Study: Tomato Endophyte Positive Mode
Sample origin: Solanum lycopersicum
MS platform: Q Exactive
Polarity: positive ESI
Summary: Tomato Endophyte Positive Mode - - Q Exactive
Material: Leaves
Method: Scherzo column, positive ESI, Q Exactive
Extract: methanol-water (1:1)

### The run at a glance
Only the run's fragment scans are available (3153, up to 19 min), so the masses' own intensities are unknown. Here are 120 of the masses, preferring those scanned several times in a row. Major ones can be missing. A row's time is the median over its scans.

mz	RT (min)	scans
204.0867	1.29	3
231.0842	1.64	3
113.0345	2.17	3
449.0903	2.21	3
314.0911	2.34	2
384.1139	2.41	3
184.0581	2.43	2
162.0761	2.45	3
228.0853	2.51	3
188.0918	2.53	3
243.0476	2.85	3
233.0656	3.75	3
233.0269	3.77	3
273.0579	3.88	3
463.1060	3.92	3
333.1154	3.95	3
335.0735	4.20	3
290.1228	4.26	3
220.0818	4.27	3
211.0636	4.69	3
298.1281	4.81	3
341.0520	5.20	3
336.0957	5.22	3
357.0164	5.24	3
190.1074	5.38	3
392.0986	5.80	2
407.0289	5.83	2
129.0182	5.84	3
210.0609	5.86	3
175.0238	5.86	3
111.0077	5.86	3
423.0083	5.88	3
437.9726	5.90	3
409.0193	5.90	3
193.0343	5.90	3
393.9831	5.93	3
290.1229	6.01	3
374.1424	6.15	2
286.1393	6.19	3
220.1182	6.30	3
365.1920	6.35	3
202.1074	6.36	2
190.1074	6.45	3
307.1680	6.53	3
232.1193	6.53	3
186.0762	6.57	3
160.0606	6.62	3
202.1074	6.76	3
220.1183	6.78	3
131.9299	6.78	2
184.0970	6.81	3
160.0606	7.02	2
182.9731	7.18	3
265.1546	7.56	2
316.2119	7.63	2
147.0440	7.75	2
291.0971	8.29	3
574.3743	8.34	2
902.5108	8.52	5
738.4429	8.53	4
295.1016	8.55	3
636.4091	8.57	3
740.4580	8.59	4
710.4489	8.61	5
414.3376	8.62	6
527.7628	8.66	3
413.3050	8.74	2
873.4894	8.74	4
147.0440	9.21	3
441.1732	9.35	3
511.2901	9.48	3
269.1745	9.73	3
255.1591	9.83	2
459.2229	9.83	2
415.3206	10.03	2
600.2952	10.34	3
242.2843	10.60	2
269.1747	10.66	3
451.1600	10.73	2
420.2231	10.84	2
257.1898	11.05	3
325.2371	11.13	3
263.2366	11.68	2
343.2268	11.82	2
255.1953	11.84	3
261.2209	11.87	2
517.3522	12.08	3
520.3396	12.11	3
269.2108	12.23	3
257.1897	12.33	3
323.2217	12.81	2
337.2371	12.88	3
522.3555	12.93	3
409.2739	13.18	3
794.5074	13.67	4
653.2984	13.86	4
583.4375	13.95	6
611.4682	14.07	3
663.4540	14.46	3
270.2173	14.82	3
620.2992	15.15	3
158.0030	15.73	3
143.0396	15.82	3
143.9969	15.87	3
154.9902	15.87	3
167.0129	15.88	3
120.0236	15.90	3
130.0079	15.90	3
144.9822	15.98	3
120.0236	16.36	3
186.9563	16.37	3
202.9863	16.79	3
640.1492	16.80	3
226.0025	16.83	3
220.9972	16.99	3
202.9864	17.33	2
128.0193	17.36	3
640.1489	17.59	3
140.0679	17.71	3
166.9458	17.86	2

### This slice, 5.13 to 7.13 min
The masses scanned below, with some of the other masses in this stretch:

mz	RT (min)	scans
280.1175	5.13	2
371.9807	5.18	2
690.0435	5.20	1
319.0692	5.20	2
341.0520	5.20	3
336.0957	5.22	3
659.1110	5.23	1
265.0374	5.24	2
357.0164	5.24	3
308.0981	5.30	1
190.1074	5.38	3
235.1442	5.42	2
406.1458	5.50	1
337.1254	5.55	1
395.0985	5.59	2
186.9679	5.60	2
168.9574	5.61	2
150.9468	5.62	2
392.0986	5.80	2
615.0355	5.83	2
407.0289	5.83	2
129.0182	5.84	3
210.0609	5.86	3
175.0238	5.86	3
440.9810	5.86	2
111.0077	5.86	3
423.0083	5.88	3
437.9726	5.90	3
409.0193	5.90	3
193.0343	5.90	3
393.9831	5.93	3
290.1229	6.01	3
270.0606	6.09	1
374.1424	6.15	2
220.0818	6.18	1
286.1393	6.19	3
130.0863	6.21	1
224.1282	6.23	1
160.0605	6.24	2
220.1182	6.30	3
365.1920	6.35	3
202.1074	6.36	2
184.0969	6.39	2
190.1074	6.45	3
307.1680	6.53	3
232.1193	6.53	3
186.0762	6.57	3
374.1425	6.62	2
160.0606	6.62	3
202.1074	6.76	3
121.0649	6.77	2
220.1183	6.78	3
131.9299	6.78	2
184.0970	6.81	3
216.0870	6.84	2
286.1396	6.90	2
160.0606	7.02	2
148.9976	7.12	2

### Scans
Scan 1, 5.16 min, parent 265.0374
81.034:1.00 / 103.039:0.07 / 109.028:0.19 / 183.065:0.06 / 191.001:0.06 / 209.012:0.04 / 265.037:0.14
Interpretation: Best ion formula, uncertain: C9H13O7S+. (p = 0.66).
Fragment ions:
81.034 C5H5O+
103.039 C4H7O3+
109.028 C6H5O2+
183.065 C9H11O4+ (loss of H2O3S)
191.001 C6H7O5S+ (loss of C3H6O2)
265.037 precursor

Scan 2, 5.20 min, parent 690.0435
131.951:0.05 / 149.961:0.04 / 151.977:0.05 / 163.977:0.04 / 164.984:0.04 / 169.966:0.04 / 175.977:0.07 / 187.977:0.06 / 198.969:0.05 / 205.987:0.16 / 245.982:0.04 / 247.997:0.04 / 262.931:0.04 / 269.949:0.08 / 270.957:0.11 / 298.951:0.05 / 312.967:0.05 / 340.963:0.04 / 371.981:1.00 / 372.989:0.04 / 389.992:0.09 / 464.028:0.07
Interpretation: Reads as inorganic or metal-containing ion. (p = 0.80)

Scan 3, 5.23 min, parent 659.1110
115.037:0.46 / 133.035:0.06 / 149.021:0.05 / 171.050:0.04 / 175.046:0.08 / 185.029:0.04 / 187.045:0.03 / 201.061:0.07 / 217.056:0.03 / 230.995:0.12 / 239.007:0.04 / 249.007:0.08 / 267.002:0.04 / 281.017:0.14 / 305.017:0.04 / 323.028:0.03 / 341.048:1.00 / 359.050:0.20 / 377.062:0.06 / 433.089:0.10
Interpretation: Best ion formula, uncertain: C18H36NaO20S2+. (p = 0.58).
Fragment ions:
115.037 C3H8NaO3+
171.050 C4H11O7+
201.061 C5H13O8+
249.007 C8H9O7S+
267.002 C4H11O11S+
281.017 C5H13O11S+

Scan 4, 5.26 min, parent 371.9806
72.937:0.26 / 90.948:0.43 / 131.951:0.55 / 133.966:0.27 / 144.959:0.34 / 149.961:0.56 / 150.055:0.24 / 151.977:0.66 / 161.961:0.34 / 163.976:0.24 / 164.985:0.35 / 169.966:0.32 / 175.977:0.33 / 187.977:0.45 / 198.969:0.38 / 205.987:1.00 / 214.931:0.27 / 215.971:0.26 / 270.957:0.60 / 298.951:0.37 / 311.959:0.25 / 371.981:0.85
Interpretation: Reads as inorganic or metal-containing ion. (p = 0.80)

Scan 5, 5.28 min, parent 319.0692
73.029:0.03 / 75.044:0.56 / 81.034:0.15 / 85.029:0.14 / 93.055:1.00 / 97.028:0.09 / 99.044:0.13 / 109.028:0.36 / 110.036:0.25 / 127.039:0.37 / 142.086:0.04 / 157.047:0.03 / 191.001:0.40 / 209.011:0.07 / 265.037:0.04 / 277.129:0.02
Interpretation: Tentatively O=S(=O)(O)CC1OC(OCC(O)CO)C(O)C(O)C1O or a related isomer (C9H18O10S, [M+H]+). (p = 0.53). Class: Glycerolipids.
Fragment ions:
75.044 C3H7O2+
81.034 C5H5O+
85.029 C4H5O2+
93.055 C3H9O3+
97.028 C5H5O2+
99.044 C5H7O2+
109.028 C6H5O2+
110.036 C6H6O2+•
127.039 C6H7O3+
191.001 C6H7O5S+
209.011 C6H9O6S+
265.037 C9H13O7S+ (loss of 3 H2O)

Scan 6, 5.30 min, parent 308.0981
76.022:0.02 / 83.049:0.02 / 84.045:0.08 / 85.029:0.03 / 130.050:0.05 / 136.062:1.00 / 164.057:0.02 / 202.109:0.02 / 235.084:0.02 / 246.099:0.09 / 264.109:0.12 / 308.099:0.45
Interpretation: C12H14N5O5+; most likely C12H13N5O5 as [M+H]+. No structure assigned. (p = 0.86).
Fragment ions:
84.045 C4H6NO+
130.050 C5H8NO3+
136.062 C5H6N5+
246.099 C11H12N5O2+ (loss of CH2O3)
264.109 C11H14N5O3+ (loss of CO2)
308.099 precursor

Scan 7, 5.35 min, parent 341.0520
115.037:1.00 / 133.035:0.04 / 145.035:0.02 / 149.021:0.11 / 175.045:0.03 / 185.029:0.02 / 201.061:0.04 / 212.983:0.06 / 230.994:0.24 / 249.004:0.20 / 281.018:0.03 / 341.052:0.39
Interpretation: Comes out with scan 5, and together they fit one molecule, C9H18O10S, as [M+H]+ there and [M+Na]+ here. [M+Na]+ of C9H18O10S; probably O=S(=O)(O)CC1OC(OCC(O)CO)C(O)C(O)C1O or a near isomer. (p = 0.71). Class: Glycerolipids.
Fragment ions:
115.037 C3H8NaO3+
201.061 C5H13O8+
249.004 C6H10NaO7S+ (loss of C3H8O3)
341.052 precursor

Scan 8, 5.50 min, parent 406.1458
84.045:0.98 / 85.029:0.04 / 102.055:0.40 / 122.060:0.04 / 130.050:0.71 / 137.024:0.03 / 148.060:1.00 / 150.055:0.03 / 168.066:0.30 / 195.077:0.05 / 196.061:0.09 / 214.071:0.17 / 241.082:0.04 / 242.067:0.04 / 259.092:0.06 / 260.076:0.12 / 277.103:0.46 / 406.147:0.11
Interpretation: Tentatively H-gamma-Glu-gamma-Glu-Glu-OH, NC(CCC(=O)NC(CCC(=O)NC(CCC(=O)O)C(=O)O)C(=O)O)C(=O)O (C15H23N3O10, [M+H]+). (p = 0.55). Class: Carboxylic acids and derivatives.
Ranked candidates for C15H23N3O10 [M+H]+:
55% H-gamma-Glu-gamma-Glu-Glu-OH, NC(CCC(=O)NC(CCC(=O)NC(CCC(=O)O)C(=O)O)C(=O)O)C(=O)O
6% H-Glu-Glu-Glu-OH, NC(CCC(=O)O)C(=O)NC(CCC(=O)O)C(=O)NC(CCC(=O)O)C(=O)O
5% NC(CCC(=O)NC(CCC(=O)O)C(=O)NC(CCC(=O)O)C(=O)O)C(=O)O
3% NC(CCC(=O)O)C(=O)NC(CCC(=O)NC(CCC(=O)O)C(=O)O)C(=O)O
31% other
Fragment ions:
84.045 C4H6NO+
85.029 C4H5O2+
102.055 C4H8NO2+
130.050 C5H8NO3+
148.060 C5H10NO4+
168.066 C8H10NO3+
195.077 C9H11N2O3+
196.061 C9H10NO4+
214.071 C9H12NO5+
242.067 C10H12NO6+
259.092 C10H15N2O6+
260.076 C10H14NO7+
277.103 C10H17N2O7+
406.147 precursor

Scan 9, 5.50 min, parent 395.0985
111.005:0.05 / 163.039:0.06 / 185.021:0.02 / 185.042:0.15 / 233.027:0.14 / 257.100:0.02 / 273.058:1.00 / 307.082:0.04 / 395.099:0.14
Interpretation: C13H24NaO10S+; most likely C13H24O10S as [M+Na]+. No structure assigned. (p = 0.71).
Fragment ions:
111.005 C3H4NaO3+
163.039 C9H7O3+
233.027 C6H10NaO8+
273.058 C9H14NaO8+
307.082 C10H20NaO7S+ (loss of C3H4O3)
395.099 precursor

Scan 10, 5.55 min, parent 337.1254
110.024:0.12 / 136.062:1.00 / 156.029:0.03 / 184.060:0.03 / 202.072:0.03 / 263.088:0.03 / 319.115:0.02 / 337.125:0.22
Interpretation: C13H17N6O5+; most likely C13H16N6O5 as [M+H]+. No structure assigned. (p = 0.73).
Fragment ions:
110.024 C5H4NO2+
136.062 C5H6N5+
337.125 precursor

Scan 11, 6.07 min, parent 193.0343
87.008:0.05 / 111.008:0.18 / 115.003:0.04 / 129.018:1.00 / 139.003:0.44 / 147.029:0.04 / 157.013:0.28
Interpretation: Neutral formula C6H8O7 ([M+H]+); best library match Citric acid, SMILES O=C(O)CC(O)(CC(=O)O)C(=O)O. (Organic acids and derivatives / Carboxylic acids and derivatives).
Fragment ions:
87.008 C3H3O3+
111.008 C5H3O3+
115.003 C4H3O4+ (loss of C2H6O3)
129.018 C5H5O4+ (loss of CH2O2 + H2O)
147.029 C5H7O5+ (loss of CH2O2)
157.013 C6H5O5+ (loss of 2 H2O)

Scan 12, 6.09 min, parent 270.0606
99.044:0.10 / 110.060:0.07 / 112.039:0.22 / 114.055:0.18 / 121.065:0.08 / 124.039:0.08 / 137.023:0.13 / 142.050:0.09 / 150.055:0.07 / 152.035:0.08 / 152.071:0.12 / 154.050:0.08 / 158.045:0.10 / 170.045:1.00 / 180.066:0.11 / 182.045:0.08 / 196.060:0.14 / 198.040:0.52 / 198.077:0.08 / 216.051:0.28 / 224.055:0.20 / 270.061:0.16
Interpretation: The ion is C11H12NO7+. (p = 0.99).
Fragment ions:
99.044 C5H7O2+
110.060 C6H8NO+
112.039 C5H6NO2+
114.055 C5H8NO2+
121.065 C8H9O+
124.039 C6H6NO2+
137.023 C7H5O3+
142.050 C6H8NO3+
150.055 C8H8NO2+
152.035 C7H6NO3+
152.071 C8H10NO2+
154.050 C7H8NO3+
158.045 C6H8NO4+
170.045 C7H8NO4+
180.066 C9H10NO3+ (loss of C2H2O4)
182.045 C8H8NO4+ (loss of C3H4O3)
196.060 C9H10NO4+ (loss of C2H2O3)
198.040 C8H8NO5+ (loss of C3H4O2)
198.077 C9H12NO4+ (loss of C2O3)
216.051 C8H10NO6+ (loss of C3H2O)
224.055 C10H10NO5+ (loss of CH2O2)
270.061 precursor

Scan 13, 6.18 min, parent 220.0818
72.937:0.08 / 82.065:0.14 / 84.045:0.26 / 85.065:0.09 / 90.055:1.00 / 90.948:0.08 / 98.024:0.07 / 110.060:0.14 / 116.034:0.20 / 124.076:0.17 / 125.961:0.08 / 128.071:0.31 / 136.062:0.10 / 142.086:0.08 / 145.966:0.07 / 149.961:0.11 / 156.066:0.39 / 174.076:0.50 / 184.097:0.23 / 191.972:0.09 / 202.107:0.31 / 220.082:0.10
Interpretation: C8H14NO6+; most likely C8H13NO6 as [M+H]+. No structure assigned. (p = 0.95). Class: Carboxylic acids and derivatives.
Ranked candidates for C8H13NO6 [M+H]+:
36% 2-(1-carboxyethylamino)pentanedioic acid, CC(NC(CCC(=O)O)C(=O)O)C(=O)O
5% 2-(1-carboxypropylamino)butanedioic acid, CCC(NC(CC(=O)O)C(=O)O)C(=O)O
59% other
Fragment ions:
82.065 C5H8N+
84.045 C4H6NO+
85.065 C5H9O+
90.055 C3H8NO2+
98.024 C4H4NO2+
110.060 C6H8NO+
116.034 C4H6NO3+
124.076 C7H10NO+ (loss of CH4O5)
128.071 C6H10NO2+ (loss of C2H4O4)
142.086 C7H12NO2+ (loss of CH2O4)
156.066 C7H10NO3+ (loss of CH2O2 + H2O)
174.076 C7H12NO4+ (loss of CH2O2)
220.082 precursor

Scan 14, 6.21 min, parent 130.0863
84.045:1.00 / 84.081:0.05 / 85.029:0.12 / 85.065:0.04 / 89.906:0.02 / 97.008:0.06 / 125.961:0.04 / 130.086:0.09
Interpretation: The ion is C6H12NO2+. (p = 1.00).
Fragment ions:
84.045 C4H6NO+ (loss of C2H6O)
84.081 C5H10N+ (loss of CH2O2)
85.029 C4H5O2+ (loss of C2H7N)
85.065 C5H9O+ (loss of CH3NO)
130.086 precursor

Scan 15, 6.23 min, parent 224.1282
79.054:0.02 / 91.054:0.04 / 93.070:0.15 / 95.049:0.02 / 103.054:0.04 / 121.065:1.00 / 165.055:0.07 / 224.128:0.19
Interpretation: The ion is C12H18NO3+. (p = 1.00).
Fragment ions:
91.054 C7H7+
93.070 C7H9+
121.065 C8H9O+
165.055 C9H9O3+ (loss of C3H9N)
224.128 precursor

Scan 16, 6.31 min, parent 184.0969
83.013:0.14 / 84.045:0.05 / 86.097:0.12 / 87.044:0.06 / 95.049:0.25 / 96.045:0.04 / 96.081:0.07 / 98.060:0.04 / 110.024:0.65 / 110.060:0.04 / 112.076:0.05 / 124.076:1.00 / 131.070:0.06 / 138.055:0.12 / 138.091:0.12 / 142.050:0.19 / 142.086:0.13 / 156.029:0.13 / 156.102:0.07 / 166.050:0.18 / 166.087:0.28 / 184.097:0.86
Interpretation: The ion is C9H14NO3+. (p = 0.99).
Fragment ions:
83.013 C4H3O2+
84.045 C4H6NO+
86.097 C5H12N+ (loss of C4H2O3)
87.044 C4H7O2+ (loss of C5H7NO)
95.049 C6H7O+ (loss of C3H7NO2)
96.045 C5H6NO+ (loss of C4H8O2)
96.081 C6H10N+ (loss of C3H4O3)
98.060 C5H8NO+ (loss of C4H6O2)
110.024 C5H4NO2+ (loss of C4H10O)
110.060 C6H8NO+ (loss of C3H6O2)
112.076 C6H10NO+ (loss of C3H4O2)
124.076 C7H10NO+ (loss of C2H4O2)
131.070 C6H11O3+ (loss of C3H3N)
138.055 C7H8NO2+ (loss of C2H6O)
138.091 C8H12NO+ (loss of CH2O2)
142.050 C6H8NO3+ (loss of C3H6)
142.086 C7H12NO2+ (loss of C2H2O)
156.102 C8H14NO2+ (loss of CO)
166.087 C9H12NO2+ (loss of H2O)
184.097 precursor

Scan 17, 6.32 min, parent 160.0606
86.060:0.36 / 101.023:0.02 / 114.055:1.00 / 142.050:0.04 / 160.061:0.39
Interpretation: The ion is C6H10NO4+. (p = 1.00).
Fragment ions:
86.060 C4H8NO+ (loss of C2H2O3)
114.055 C5H8NO2+ (loss of CH2O2)
160.061 precursor

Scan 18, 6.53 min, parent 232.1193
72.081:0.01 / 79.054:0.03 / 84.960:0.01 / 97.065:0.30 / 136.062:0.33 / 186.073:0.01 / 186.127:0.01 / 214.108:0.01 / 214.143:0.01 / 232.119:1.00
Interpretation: Best ion formula, uncertain: C11H14N5O+. (p = 0.74).
Fragment ions:
79.054 C6H7+
97.065 C6H9O+
136.062 C5H6N5+ (loss of C6H8O)
232.119 precursor

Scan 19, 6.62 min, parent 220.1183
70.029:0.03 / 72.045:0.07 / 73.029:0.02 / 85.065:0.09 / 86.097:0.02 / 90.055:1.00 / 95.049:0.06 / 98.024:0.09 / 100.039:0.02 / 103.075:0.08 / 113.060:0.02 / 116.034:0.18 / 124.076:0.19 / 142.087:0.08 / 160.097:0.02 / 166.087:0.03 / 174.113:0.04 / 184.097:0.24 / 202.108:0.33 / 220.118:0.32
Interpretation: Level 2: pantothenic acid | C9H17NO5 | [M+H]+ | CC(C)(CO)C(O)C(=O)NCCC(=O)O. Compound class: Organic oxygen compounds > Organooxygen compounds.
Fragment ions:
70.029 C3H4NO+
72.045 C3H6NO+
73.029 C3H5O2+
85.065 C5H9O+
86.097 C5H12N+
90.055 C3H8NO2+
95.049 C6H7O+
98.024 C4H4NO2+
100.039 C4H6NO2+
103.075 C5H11O2+ (*C(O)C(C)(C)CO)
113.060 C6H9O2+
116.034 C4H6NO3+ (*C(=O)NCCC(=O)O)
124.076 C7H10NO+
142.087 C7H12NO2+ (loss of C2H6O3)
160.097 C7H14NO3+ (*CNC(=O)C(O)C(C)(C)CO)
166.087 C9H12NO2+ (loss of 3 H2O)
174.113 C8H16NO3+ (loss of CH2O2)
184.097 C9H14NO3+ (loss of 2 H2O)
202.108 C9H16NO4+ (loss of H2O)
220.118 precursor

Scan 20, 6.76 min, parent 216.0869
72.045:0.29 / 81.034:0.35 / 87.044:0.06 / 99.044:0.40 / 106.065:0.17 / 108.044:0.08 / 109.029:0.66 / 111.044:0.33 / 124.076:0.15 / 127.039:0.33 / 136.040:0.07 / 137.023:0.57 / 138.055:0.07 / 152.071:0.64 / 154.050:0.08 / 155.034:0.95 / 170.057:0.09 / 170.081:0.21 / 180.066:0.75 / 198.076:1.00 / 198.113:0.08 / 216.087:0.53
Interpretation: The ion is C9H14NO5+. (p = 1.00).
Fragment ions:
72.045 C3H6NO+
81.034 C5H5O+
87.044 C4H7O2+
99.044 C5H7O2+
106.065 C7H8N+
108.044 C6H6NO+
109.029 C6H5O2+
111.044 C6H7O2+
124.076 C7H10NO+ (loss of C2H4O4)
127.039 C6H7O3+ (loss of C3H7NO2)
136.040 C7H6NO2+
137.023 C7H5O3+
138.055 C7H8NO2+ (loss of C2H6O3)
152.071 C8H10NO2+ (loss of CH2O2 + H2O)
154.050 C7H8NO3+ (loss of C2H6O2)
155.034 C7H7O4+ (loss of C2H7NO)
170.081 C8H12NO3+ (loss of CH2O2)
180.066 C9H10NO3+ (loss of 2 H2O)
198.076 C9H12NO4+ (loss of H2O)
216.087 precursor

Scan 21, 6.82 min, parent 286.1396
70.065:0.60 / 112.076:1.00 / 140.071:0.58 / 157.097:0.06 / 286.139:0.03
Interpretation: C12H20N3O5+; most likely C12H19N3O5 as [M+H]+. No structure assigned. (p = 1.00). Class: Carboxylic acids and derivatives.
Ranked candidates for C12H19N3O5 [M+H]+:
15% CC(=O)N1CCCC1C(=O)NC(CCC(N)=O)C(=O)O (in silico)
85% other
Fragment ions:
70.065 C4H8N+
112.076 C6H10NO+
140.071 C7H10NO2+
157.097 C7H13N2O2+
286.139 precursor

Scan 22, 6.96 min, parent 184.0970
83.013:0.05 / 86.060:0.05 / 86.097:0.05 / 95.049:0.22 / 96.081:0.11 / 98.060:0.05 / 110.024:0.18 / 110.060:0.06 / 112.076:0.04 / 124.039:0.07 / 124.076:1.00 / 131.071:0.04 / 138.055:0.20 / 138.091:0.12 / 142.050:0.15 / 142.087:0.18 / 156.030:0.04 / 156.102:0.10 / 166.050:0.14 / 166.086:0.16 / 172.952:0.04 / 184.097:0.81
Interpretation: This mass peaks at the same time as that of scan 19, and the two masses fit one molecule, C9H17NO5, as [M+H]+ there and [M+H-2H2O]+ here. That would make the ion C9H14NO3+.
Fragment ions:
83.013 C4H3O2+
86.060 C4H8NO+ (loss of C5H6O2)
86.097 C5H12N+ (loss of C4H2O3)
95.049 C6H7O+ (loss of C3H7NO2)
96.081 C6H10N+ (loss of C3H4O3)
98.060 C5H8NO+ (loss of C4H6O2)
110.024 C5H4NO2+ (loss of C4H10O)
110.060 C6H8NO+ (loss of C3H6O2)
112.076 C6H10NO+ (loss of C3H4O2)
124.039 C6H6NO2+ (loss of C3H8O)
124.076 C7H10NO+ (loss of C2H4O2)
131.071 C6H11O3+ (loss of C3H3N)
138.055 C7H8NO2+ (loss of C2H6O)
138.091 C8H12NO+ (loss of CH2O2)
142.050 C6H8NO3+ (loss of C3H6)
142.087 C7H12NO2+ (loss of C2H2O)
156.102 C8H14NO2+ (loss of CO)
166.086 C9H12NO2+ (loss of H2O)
184.097 precursor

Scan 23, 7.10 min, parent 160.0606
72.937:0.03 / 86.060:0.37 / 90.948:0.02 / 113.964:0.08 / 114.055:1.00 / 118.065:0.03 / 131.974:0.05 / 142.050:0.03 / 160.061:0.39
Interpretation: The ion is C6H10NO4+. (p = 1.00).
Fragment ions:
86.060 C4H8NO+ (loss of C2H2O3)
114.055 C5H8NO2+ (loss of CH2O2)
160.061 precursor

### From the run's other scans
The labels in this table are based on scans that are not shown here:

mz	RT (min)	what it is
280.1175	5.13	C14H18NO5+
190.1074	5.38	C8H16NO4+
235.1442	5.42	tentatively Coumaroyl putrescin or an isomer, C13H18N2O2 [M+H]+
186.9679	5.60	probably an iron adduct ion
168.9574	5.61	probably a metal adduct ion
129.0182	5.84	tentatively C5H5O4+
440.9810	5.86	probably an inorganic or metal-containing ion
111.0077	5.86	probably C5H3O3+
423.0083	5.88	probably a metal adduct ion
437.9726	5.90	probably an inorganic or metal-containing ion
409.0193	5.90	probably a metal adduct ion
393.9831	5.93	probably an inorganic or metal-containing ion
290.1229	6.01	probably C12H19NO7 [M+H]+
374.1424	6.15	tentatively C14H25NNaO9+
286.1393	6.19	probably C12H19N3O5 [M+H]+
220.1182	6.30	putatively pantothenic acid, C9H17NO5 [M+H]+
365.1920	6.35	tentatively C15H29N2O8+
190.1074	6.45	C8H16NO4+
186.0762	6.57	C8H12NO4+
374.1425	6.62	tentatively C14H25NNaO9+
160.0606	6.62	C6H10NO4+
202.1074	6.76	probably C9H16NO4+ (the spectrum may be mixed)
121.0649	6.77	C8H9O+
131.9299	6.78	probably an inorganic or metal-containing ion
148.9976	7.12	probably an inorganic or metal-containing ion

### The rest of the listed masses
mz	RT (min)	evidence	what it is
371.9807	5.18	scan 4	probably an inorganic or metal-containing ion
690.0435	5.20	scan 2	probably an inorganic or metal-containing ion
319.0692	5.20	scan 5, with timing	probably [M+H]+ of the molecule that gives 341.0520 (likely O=S(=O)(O)CC1OC(OCC(O)CO)C(O)C(O)C1O or an isomer)
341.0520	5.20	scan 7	likely O=S(=O)(O)CC1OC(OCC(O)CO)C(O)C(O)C1O or an isomer, C9H18O10S [M+Na]+
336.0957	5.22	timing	probably [M+NH4]+ of the molecule that gives 341.0520 (likely O=S(=O)(O)CC1OC(OCC(O)CO)C(O)C(O)C1O or an isomer)
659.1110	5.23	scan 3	tentatively C18H36NaO20S2+
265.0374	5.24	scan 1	tentatively C9H13O7S+
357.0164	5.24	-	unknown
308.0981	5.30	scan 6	probably C12H13N5O5 [M+H]+
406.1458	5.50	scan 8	tentatively H-gamma-Glu-gamma-Glu-Glu-OH, C15H23N3O10 [M+H]+
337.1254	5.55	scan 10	probably C13H16N6O5 [M+H]+
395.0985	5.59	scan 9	probably C13H24O10S [M+Na]+
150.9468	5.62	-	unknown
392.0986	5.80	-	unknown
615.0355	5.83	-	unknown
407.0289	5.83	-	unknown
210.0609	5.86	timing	probably [M+NH4]+ of the molecule that gives 193.0343 (putatively Citric acid)
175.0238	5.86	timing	probably [M+H-H2O]+ of the molecule that gives 193.0343 (putatively Citric acid)
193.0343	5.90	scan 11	putatively Citric acid, C6H8O7 [M+H]+
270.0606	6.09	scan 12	C11H12NO7+
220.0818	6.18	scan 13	probably C8H13NO6 [M+H]+
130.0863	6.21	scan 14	C6H12NO2+
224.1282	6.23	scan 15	C12H18NO3+
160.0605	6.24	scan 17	C6H10NO4+
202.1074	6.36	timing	probably [M+H-H2O]+ of the molecule that gives 220.1182 (putatively pantothenic acid)
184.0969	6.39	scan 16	C9H14NO3+
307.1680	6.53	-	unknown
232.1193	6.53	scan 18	tentatively C11H14N5O+
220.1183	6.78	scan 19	putatively pantothenic acid, C9H17NO5 [M+H]+
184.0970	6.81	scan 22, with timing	probably [M+H-2H2O]+ of the molecule that gives 220.1183 (putatively pantothenic acid)
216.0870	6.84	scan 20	C9H14NO5+
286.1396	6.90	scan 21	probably C12H19N3O5 [M+H]+
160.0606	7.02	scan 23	C6H10NO4+

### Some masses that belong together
- At 5.20 min, 3 masses probably come from one molecule, likely O=S(=O)(O)CC1OC(OCC(O)CO)C(O)C(O)C1O or an isomer (C9H18O10S): 341.0520 [M+Na]+, 319.0692 [M+H]+ and 336.0957 [M+NH4]+.
- At 5.90 min, 3 masses probably come from one molecule, putatively Citric acid (C6H8O7): 193.0343 [M+H]+, 210.0609 [M+NH4]+ and 175.0238 [M+H-H2O]+.
- At 6.30 min, 2 masses probably come from one molecule, putatively pantothenic acid (C9H17NO5): 220.1182 [M+H]+ and 202.1074 [M+H-H2O]+.
- At 6.78 min, 2 masses probably come from one molecule, putatively pantothenic acid (C9H17NO5): 220.1183 [M+H]+ and 184.0970 [M+H-2H2O]+.